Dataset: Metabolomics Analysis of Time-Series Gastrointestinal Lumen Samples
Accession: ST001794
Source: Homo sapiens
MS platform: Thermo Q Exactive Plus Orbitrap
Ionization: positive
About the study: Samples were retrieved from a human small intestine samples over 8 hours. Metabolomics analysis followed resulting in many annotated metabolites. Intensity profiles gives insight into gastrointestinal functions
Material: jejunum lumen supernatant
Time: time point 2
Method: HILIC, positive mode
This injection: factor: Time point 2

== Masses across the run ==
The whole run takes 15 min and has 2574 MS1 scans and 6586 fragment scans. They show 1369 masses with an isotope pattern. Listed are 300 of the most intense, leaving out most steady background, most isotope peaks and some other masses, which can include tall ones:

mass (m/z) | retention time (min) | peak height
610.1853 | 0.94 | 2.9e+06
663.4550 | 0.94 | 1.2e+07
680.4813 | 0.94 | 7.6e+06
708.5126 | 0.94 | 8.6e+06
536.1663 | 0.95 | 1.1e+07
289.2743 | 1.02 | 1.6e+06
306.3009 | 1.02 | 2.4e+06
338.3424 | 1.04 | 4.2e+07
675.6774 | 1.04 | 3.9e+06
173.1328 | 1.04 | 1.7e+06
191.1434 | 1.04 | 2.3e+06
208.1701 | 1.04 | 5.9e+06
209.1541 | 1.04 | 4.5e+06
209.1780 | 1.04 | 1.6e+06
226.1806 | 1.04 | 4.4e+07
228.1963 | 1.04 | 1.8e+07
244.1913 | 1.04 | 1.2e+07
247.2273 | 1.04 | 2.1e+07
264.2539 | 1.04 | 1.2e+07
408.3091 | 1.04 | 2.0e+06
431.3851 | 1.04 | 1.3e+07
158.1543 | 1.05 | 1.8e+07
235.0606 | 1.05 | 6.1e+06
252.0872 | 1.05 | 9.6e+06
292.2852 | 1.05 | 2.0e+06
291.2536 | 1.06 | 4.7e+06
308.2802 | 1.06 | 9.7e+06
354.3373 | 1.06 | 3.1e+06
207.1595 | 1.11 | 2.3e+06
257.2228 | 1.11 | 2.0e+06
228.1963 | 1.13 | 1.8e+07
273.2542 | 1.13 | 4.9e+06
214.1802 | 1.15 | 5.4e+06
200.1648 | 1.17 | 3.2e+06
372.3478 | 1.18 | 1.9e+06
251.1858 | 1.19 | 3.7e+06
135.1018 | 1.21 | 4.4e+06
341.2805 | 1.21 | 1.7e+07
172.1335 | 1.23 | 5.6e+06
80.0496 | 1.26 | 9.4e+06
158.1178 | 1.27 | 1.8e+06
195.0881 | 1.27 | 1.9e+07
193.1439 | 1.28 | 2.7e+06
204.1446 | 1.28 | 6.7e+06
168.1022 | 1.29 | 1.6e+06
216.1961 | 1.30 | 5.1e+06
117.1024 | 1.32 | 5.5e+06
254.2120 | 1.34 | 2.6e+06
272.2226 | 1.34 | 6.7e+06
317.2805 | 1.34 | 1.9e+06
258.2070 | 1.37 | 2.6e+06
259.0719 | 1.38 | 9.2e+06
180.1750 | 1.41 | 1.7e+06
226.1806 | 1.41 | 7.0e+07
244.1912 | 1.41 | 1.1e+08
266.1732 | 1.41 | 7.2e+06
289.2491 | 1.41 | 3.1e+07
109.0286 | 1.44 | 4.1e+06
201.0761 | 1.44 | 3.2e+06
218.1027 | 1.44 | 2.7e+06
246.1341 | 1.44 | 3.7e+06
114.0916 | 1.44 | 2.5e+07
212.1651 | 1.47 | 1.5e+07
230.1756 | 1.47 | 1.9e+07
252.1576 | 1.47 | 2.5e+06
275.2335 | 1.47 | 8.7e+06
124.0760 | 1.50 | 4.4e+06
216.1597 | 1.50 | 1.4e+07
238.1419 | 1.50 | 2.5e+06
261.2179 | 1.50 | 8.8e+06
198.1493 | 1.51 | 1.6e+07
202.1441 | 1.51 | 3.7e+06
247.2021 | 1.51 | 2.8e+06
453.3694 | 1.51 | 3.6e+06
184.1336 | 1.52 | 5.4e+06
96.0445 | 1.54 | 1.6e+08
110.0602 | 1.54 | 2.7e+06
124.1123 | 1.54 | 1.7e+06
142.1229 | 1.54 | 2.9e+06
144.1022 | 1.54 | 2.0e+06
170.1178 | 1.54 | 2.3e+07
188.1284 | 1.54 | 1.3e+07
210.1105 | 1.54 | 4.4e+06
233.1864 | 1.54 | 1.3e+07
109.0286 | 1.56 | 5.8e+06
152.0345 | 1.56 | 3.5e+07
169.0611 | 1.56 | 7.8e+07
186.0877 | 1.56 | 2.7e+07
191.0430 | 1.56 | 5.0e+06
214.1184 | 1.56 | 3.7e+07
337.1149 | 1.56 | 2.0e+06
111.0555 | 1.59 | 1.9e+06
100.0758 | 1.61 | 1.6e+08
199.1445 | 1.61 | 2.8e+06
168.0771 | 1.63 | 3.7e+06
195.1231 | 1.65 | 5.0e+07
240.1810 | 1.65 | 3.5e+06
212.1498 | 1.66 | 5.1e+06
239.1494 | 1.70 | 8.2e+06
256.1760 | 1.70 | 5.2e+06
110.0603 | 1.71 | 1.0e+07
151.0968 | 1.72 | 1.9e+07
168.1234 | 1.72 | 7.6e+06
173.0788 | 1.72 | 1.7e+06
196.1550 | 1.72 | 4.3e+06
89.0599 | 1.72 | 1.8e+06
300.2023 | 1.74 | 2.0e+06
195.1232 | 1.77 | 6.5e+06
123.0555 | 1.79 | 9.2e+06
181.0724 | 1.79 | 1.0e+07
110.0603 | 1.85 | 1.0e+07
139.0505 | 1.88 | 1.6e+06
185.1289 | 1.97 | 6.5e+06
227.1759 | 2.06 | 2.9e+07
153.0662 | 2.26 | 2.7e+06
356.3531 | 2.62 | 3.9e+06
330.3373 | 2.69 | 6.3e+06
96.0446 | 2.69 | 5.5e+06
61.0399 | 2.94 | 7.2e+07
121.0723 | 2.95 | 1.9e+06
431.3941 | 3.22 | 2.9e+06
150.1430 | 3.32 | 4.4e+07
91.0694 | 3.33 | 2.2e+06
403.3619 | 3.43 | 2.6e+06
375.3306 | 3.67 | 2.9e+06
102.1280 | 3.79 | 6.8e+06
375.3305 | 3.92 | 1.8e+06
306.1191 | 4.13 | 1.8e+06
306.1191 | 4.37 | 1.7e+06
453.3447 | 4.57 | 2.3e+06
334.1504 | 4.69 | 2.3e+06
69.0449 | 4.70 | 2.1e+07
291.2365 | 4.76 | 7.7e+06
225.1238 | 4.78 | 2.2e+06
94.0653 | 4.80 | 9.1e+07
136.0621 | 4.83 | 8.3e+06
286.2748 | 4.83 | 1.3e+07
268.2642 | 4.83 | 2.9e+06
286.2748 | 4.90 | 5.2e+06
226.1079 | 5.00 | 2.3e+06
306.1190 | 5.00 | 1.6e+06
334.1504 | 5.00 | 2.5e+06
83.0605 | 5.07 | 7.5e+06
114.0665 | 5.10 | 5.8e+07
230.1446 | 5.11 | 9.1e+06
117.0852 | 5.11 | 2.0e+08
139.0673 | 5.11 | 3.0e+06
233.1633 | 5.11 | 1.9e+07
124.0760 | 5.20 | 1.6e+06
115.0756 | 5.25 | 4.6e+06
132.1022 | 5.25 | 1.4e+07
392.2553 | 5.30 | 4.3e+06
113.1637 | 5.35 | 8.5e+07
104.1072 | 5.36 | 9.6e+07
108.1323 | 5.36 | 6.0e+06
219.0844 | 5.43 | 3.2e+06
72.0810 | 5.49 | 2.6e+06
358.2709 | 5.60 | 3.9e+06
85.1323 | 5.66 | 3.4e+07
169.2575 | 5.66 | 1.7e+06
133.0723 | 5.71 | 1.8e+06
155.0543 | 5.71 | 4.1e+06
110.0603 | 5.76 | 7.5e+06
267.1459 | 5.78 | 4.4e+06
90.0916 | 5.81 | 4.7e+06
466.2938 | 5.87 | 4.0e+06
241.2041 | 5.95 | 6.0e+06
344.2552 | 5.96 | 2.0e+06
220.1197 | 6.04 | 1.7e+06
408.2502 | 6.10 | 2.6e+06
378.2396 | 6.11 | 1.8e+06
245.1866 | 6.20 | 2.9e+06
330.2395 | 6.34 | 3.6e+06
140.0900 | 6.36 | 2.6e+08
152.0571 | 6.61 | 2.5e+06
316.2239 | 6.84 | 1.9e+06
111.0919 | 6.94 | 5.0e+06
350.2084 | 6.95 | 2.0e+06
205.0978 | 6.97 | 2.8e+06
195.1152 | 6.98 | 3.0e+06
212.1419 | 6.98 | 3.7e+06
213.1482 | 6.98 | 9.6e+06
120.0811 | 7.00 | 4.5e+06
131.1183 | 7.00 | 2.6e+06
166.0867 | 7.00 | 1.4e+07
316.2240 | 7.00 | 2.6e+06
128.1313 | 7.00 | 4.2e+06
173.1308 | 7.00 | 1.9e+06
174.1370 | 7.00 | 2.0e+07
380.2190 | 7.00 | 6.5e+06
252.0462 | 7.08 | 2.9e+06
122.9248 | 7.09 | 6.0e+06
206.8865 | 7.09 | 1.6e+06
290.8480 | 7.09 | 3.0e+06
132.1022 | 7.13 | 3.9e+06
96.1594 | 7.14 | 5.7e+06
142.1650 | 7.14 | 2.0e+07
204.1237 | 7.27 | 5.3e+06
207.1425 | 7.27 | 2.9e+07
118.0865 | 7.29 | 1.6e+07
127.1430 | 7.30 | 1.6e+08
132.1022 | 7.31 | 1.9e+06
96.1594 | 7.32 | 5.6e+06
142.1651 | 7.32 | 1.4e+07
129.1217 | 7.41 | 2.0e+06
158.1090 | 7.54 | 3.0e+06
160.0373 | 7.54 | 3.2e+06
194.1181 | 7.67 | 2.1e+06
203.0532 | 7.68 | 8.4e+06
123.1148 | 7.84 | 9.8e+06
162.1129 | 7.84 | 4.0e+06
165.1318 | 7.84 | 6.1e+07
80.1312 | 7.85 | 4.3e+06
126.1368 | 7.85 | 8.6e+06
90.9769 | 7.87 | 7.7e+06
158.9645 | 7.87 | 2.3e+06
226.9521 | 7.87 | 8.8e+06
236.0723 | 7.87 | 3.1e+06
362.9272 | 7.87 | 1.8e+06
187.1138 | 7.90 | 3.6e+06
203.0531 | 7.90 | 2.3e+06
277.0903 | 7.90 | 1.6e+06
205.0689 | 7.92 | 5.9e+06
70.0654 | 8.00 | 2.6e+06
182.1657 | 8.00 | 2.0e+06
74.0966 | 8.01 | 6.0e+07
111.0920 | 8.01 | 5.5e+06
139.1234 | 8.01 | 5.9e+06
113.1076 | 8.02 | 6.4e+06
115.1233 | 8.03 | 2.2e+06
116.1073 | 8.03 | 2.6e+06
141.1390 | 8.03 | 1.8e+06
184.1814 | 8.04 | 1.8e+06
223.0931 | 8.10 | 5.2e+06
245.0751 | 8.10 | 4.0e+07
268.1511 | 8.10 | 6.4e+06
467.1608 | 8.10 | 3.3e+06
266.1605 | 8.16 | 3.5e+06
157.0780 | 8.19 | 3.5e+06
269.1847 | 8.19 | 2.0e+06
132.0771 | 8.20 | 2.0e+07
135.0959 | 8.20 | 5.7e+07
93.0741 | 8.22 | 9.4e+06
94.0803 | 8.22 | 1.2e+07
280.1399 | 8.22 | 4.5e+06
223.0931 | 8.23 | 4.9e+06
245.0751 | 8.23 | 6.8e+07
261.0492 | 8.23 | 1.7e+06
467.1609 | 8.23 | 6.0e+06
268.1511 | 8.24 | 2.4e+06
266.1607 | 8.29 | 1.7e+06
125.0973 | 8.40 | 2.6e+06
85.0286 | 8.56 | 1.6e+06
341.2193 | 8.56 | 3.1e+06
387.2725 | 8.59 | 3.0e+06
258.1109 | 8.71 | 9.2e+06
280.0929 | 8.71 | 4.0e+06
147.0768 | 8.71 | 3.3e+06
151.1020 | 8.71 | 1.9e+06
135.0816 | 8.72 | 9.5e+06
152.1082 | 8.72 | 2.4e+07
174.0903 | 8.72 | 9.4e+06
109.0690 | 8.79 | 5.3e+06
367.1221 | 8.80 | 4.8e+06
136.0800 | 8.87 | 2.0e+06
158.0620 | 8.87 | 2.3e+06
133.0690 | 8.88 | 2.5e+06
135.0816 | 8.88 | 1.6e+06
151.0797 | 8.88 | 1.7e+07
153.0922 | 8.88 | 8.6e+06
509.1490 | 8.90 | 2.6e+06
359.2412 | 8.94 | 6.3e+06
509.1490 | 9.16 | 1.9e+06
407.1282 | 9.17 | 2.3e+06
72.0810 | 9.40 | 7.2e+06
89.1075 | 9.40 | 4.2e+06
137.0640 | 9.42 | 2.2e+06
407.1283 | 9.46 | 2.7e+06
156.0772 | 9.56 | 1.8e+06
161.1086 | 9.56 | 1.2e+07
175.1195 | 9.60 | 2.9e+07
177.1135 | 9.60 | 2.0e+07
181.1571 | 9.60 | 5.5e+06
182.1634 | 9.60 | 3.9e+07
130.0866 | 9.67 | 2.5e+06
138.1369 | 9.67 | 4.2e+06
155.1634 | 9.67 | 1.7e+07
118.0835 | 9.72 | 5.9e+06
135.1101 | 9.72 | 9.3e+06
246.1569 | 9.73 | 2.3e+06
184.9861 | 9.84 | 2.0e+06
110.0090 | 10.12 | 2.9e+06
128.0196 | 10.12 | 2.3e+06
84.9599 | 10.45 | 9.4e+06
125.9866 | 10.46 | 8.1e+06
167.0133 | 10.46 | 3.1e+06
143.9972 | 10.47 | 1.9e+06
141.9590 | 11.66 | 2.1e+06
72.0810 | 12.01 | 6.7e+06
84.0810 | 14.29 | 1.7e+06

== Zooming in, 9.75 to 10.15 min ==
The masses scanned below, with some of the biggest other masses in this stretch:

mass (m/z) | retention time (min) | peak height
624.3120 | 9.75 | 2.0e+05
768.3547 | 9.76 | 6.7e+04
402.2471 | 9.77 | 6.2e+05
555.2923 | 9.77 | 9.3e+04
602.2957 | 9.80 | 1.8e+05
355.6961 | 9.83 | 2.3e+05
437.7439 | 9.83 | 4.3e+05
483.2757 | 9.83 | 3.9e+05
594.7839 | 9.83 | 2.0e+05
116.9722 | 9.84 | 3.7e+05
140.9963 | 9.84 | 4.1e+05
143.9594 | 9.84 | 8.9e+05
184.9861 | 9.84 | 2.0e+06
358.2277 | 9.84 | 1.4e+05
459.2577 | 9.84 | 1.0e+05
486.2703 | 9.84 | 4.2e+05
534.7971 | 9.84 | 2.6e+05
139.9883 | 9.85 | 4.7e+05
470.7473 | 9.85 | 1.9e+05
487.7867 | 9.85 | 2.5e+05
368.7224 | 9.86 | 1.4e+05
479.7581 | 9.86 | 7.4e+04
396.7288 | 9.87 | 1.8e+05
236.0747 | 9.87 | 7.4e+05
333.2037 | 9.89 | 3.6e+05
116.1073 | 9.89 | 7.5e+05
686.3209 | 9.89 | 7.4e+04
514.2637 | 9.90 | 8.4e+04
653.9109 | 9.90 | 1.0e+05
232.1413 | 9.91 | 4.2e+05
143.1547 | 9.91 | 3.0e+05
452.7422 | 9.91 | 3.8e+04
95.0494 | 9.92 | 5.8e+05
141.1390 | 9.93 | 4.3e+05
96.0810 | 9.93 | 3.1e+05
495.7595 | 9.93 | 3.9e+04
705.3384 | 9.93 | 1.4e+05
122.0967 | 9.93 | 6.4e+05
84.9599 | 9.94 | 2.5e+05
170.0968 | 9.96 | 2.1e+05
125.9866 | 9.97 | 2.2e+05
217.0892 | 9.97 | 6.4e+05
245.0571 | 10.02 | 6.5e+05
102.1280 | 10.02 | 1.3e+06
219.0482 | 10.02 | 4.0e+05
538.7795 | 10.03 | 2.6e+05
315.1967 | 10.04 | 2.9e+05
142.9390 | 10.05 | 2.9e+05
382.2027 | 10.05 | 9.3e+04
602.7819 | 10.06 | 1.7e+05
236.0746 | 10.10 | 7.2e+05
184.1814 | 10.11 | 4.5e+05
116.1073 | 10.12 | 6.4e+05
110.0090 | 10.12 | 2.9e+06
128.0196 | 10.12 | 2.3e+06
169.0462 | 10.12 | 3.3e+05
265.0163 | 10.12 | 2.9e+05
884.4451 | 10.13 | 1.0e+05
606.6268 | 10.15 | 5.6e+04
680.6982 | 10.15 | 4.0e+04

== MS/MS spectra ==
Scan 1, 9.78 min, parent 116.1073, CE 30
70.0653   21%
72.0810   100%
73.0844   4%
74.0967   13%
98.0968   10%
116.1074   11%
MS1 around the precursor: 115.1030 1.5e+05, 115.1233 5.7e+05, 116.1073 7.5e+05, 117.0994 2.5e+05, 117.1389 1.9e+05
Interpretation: Fragment formulas: 98.0968 C6H12N+, 74.0967 C4H12N+, 72.0810 C4H10N+, 70.0653 C4H8N+. Ion formula C6H14NO+; adduct and structure open.

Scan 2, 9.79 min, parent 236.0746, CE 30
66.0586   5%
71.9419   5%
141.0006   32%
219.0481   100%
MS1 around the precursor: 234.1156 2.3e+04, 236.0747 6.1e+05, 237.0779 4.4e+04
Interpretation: Fragment formulas: 219.0481 C12H11O2S+, 141.0006 C6H5O2S+. Best ion formula, uncertain: C12H14NO2S+.

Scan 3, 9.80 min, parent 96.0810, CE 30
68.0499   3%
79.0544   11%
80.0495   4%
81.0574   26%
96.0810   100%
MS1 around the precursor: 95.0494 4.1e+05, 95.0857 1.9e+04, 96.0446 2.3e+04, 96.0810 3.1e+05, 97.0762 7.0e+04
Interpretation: Assigned product ions: 80.0495 C5H6N+, 79.0544 C6H7+, 68.0499 C4H6N+. Likely formula C6H9N ([M+H]+, ion C6H10N+).
Candidates for C6H9N [M+H]+, with the chance of each:
  2,5-Dimethyl-1H-pyrrole, Cc1ccc(C)[nH]1 47%
  2,4-dimethyl-1H-pyrrole, Cc1c[nH]c(C)c1 6%
  2,3-dimethyl-1H-pyrrole, Cc1cc[nH]c1C 5%
  3,4-dimethyl-1H-pyrrole, Cc1c[nH]cc1C 3%
  none of these 39%

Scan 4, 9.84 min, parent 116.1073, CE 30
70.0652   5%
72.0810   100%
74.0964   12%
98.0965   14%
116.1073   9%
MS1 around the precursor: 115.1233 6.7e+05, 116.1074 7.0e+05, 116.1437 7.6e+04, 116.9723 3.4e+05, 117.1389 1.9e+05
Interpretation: Assigned product ions: 98.0965 C6H12N+, 72.0810 C4H10N+. Ion formula C6H14NO+; adduct and structure open.

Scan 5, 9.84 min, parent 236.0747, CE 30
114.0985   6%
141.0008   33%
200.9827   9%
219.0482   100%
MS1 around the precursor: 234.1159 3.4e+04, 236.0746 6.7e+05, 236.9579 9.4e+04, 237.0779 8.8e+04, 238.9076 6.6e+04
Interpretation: Assigned ions: 219.0482 C12H11O2S+, 141.0008 C6H5O2S+. Ion formula C12H14NO2S+; adduct and structure open.

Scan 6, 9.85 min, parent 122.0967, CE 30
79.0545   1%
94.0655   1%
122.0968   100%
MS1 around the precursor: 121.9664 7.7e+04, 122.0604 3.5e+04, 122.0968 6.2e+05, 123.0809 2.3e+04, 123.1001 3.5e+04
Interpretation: Ion formula C8H12N+; adduct and structure open. This scan alone may not settle the call.

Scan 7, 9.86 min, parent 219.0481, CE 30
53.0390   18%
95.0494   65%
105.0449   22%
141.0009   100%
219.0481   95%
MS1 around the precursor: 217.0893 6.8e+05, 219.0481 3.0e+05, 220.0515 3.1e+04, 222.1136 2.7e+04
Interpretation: Peaks explained: 141.0009 C6H5O2S+, 95.0494 C6H7O+, 53.0390 C4H5+. Likely formula C12H10O2S ([M+H]+, ion C12H11O2S+). Class: Benzene and substituted derivatives.
Candidates for C12H10O2S [M+H]+, with the chance of each:
  Diphenylsulfone, O=S(=O)(c1ccccc1)c1ccccc1 47%
  none of these 53%

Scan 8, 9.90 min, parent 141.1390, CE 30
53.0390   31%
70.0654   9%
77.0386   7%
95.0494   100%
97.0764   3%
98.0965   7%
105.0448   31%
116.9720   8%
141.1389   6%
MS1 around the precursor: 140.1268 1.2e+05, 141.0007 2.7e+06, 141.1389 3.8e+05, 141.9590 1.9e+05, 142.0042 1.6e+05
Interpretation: Peaks explained: 77.0386 C6H5+, 70.0654 C4H8N+, 53.0390 C4H5+. Likely formula C8H16N2 ([M+H]+, ion C8H17N2+). Some main peaks are unassigned, so the spectrum may be mixed. The spectrum may be mixed.

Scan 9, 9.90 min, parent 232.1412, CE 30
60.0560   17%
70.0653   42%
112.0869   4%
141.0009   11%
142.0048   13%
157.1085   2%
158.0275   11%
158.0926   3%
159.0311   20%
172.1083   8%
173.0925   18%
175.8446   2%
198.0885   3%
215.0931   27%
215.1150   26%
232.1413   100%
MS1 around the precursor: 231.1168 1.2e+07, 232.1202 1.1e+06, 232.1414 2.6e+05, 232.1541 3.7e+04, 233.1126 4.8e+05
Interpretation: Likely formula C8H17N5O3 ([M+H]+, ion C8H18N5O3+).
Candidates for C8H17N5O3 [M+H]+, with the chance of each:
  Arginylglycine, N=C(N)NCCCC(N)C(=O)NCC(=O)O 24%
  Gly-Arg, N=C(N)NCCCC(NC(=O)CN)C(=O)O 9%
  none of these 67%

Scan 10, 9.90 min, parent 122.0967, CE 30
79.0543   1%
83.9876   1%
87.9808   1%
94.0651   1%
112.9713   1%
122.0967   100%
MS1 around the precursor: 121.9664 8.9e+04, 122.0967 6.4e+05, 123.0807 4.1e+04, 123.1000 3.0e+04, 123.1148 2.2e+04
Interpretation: Assigned product ions: 94.0651 C6H8N+, 79.0543 C6H7+. Likely formula C8H11N ([M+H]+, ion C8H12N+).
Candidates for C8H11N [M+H]+, with the chance of each:
  N-ethylaniline, CCNc1ccccc1 30%
  2-Ethylaniline, CCc1ccccc1N 7%
  none of these 63%

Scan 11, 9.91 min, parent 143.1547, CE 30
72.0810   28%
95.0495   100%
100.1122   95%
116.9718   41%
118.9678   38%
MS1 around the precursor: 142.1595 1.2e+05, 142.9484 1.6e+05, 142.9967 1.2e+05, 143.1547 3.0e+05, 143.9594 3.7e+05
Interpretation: Fragments: 100.1122 C6H14N+, 72.0810 C4H10N+. Ion formula C8H19N2+; adduct and structure open. Some main peaks are unassigned, so the spectrum may be mixed.

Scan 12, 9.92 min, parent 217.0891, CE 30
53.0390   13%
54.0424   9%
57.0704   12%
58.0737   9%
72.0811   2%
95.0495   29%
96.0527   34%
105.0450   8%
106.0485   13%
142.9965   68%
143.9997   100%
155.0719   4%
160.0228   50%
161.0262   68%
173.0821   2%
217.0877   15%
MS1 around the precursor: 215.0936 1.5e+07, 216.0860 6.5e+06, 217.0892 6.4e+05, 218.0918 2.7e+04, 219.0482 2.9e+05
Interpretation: Probably not a sample metabolite as such: magnesium adduct ion, MgC4H16N3O4Na+.

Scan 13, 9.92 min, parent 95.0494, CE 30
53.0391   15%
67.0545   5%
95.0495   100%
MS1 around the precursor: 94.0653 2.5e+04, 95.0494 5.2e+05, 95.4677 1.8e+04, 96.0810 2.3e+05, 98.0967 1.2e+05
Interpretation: Assigned product ions: 67.0545 C5H7+, 53.0391 C4H5+. Likely formula C6H6O ([M+H]+, ion C6H7O+).
Candidates for C6H6O [M+H]+, with the chance of each:
  Phenol, Oc1ccccc1 41%
  bicyclo[2.2.0]hex-5-en-2-one, O=C1CC2C=CC12 4%
  none of these 55%

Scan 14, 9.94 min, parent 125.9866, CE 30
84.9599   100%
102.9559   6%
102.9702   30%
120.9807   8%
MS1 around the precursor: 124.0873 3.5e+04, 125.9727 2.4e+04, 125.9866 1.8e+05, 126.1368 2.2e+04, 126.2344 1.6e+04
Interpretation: Probably not a sample metabolite as such: calcium adduct ion, CaC3H4NO2+.

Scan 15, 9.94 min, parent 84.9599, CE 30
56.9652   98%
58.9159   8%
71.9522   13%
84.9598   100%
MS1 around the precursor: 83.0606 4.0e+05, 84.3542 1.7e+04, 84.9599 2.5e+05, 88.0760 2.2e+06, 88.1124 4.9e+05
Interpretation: Reads as inorganic or metal-containing ion. This scan alone may not settle the call.

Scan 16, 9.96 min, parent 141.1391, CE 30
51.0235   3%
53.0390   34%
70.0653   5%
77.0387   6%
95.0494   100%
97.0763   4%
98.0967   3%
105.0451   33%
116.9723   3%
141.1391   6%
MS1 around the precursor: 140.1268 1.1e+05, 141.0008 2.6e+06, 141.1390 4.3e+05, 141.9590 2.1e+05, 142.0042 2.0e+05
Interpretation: Fragments: 97.0763 C5H9N2+, 77.0387 C6H5+, 70.0653 C4H8N+, 53.0390 C4H5+. Likely formula C8H16N2 ([M+H]+, ion C8H17N2+). Some main peaks are unassigned, so the spectrum may be mixed. The spectrum may be mixed.

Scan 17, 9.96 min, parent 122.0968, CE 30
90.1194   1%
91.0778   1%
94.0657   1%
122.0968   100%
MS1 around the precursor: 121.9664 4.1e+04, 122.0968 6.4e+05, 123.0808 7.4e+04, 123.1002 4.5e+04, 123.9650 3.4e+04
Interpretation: Likely formula C8H11N ([M+H]+, ion C8H12N+).

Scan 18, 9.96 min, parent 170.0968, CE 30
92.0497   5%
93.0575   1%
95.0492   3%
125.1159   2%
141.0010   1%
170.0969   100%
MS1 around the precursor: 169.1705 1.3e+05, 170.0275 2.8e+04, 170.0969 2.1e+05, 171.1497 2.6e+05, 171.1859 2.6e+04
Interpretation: Ion formula C12H12N+; adduct and structure open. Class: Benzene and substituted derivatives.

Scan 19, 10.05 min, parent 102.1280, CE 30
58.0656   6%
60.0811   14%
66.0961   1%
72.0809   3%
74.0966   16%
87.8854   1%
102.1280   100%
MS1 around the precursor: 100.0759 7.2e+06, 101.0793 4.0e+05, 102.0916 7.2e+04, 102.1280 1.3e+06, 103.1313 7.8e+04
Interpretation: Peaks explained: 74.0966 C4H12N+, 72.0809 C4H10N+, 60.0811 C3H10N+, 58.0656 C3H8N+. Ion formula C6H16N+; adduct and structure open.

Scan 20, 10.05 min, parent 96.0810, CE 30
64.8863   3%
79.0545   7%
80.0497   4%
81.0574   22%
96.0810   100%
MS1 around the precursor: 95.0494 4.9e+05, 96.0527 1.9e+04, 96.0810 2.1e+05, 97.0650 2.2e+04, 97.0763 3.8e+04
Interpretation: Assigned ions: 80.0497 C5H6N+, 79.0545 C6H7+. Likely formula C6H9N ([M+H]+, ion C6H10N+).
Candidates for C6H9N [M+H]+, with the chance of each:
  2,5-Dimethyl-1H-pyrrole, Cc1ccc(C)[nH]1 47%
  2,4-dimethyl-1H-pyrrole, Cc1c[nH]c(C)c1 6%
  2,3-dimethyl-1H-pyrrole, Cc1cc[nH]c1C 5%
  3,4-dimethyl-1H-pyrrole, Cc1c[nH]cc1C 3%
  none of these 39%

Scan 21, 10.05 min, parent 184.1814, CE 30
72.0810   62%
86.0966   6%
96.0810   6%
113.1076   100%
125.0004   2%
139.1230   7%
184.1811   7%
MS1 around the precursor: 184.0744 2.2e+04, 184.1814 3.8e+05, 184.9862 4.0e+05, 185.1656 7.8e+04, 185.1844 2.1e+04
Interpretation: Peaks explained: 139.1230 C8H15N2+, 113.1076 C6H13N2+, 96.0810 C6H10N+, 86.0966 C5H12N+, 72.0810 C4H10N+. Ion formula C10H22N3+; adduct and structure open.

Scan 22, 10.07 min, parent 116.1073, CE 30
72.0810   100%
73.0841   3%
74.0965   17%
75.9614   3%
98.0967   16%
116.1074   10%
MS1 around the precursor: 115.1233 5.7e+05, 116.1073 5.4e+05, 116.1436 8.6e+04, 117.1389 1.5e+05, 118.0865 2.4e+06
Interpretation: Assigned product ions: 74.0965 C4H12N+, 72.0810 C4H10N+. Ion formula C6H14NO+; adduct and structure open.

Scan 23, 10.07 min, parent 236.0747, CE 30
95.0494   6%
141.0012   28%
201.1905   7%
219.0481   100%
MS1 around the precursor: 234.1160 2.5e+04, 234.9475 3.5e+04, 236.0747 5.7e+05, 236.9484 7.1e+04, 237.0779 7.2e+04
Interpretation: Assigned ions: 219.0481 C12H11O2S+, 141.0012 C6H5O2S+, 95.0494 C6H7O+. Best structure, with high confidence: Diphenylsulfone, O=S(=O)(c1ccccc1)c1ccccc1 (C12H10O2S, [M+NH4]+).
Candidates for C12H10O2S [M+NH4]+, with the chance of each:
  Diphenylsulfone, O=S(=O)(c1ccccc1)c1ccccc1 95%
  none of these 5%

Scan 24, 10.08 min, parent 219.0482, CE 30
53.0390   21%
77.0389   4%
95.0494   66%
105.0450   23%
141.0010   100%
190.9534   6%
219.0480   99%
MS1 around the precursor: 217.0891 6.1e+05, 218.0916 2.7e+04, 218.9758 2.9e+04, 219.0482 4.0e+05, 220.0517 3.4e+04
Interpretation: Peaks explained: 141.0010 C6H5O2S+, 95.0494 C6H7O+. Likely formula C12H10O2S ([M+H]+, ion C12H11O2S+).
Candidates for C12H10O2S [M+H]+, with the chance of each:
  Diphenylsulfone, O=S(=O)(c1ccccc1)c1ccccc1 47%
  none of these 53%

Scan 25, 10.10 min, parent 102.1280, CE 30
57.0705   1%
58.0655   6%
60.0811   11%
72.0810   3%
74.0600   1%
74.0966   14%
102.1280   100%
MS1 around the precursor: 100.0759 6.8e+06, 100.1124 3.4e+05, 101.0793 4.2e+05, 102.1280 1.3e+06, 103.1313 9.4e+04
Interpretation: Fragment formulas: 74.0966 C4H12N+, 60.0811 C3H10N+. Ion formula C6H16N+; adduct and structure open.

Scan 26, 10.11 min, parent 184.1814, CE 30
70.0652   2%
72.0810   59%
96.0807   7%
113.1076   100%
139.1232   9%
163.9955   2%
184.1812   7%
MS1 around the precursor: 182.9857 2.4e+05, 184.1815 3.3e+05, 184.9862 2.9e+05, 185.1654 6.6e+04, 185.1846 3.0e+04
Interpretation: Fragment formulas: 139.1232 C8H15N2+, 113.1076 C6H13N2+, 96.0807 C6H10N+, 72.0810 C4H10N+. Ion formula C10H22N3+; adduct and structure open.

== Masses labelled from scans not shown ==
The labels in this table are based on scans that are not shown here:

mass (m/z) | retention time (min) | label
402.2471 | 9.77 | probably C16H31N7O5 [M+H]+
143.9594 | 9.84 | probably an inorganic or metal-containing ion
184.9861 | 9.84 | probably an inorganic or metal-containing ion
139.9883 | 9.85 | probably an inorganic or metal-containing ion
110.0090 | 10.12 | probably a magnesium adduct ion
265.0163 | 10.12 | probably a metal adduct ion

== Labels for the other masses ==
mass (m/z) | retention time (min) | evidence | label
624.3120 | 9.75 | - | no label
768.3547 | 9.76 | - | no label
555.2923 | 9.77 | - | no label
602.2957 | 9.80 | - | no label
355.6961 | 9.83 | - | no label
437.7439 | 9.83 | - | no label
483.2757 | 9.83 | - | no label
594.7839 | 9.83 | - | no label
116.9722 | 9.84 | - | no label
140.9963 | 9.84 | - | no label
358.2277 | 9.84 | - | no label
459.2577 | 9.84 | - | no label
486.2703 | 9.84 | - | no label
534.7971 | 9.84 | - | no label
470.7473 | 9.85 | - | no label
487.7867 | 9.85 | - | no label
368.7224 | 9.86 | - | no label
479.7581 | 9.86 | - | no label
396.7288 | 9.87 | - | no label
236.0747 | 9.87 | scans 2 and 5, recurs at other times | tentatively C12H14NO2S+ (perhaps background, or a peak's tail)
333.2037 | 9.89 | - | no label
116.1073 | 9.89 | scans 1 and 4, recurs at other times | C6H14NO+ (perhaps background, or a peak's tail)
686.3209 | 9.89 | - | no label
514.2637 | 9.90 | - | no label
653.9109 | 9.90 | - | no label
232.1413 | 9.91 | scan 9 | probably C8H17N5O3 [M+H]+
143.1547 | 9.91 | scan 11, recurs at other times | probably C8H19N2+ (the spectrum may be mixed) (perhaps background, or a peak's tail)
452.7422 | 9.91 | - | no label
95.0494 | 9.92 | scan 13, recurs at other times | probably C6H6O [M+H]+ (perhaps background, or a peak's tail)
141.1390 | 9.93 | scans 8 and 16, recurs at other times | probably C8H16N2 [M+H]+ (the spectrum may be mixed) (perhaps background, or a peak's tail)
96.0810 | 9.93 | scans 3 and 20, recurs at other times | probably C6H9N [M+H]+ (perhaps background, or a peak's tail)
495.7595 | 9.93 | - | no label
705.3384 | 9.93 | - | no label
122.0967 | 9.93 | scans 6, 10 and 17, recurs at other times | probably C8H11N [M+H]+ (perhaps background, or a peak's tail)
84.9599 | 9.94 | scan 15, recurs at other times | probably an inorganic or metal-containing ion (perhaps background, or a peak's tail)
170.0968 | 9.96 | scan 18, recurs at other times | C12H12N+ (perhaps background, or a peak's tail)
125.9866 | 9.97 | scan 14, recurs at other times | probably a calcium adduct ion (perhaps background, or a peak's tail)
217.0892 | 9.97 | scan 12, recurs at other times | probably a magnesium adduct ion (perhaps background, or a peak's tail)
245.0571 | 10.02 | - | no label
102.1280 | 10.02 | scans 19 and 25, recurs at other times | C6H16N+ (perhaps background, or a peak's tail)
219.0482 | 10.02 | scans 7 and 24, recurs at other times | probably C12H10O2S [M+H]+ (perhaps background, or a peak's tail)
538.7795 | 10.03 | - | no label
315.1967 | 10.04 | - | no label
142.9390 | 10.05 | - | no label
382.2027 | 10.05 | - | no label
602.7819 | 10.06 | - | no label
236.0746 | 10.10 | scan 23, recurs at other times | Diphenylsulfone, C12H10O2S [M+NH4]+, usually a lab contaminant (perhaps background, or a peak's tail)
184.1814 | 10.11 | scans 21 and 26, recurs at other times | C10H22N3+ (perhaps background, or a peak's tail)
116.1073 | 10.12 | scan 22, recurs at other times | C6H14NO+ (perhaps background, or a peak's tail)
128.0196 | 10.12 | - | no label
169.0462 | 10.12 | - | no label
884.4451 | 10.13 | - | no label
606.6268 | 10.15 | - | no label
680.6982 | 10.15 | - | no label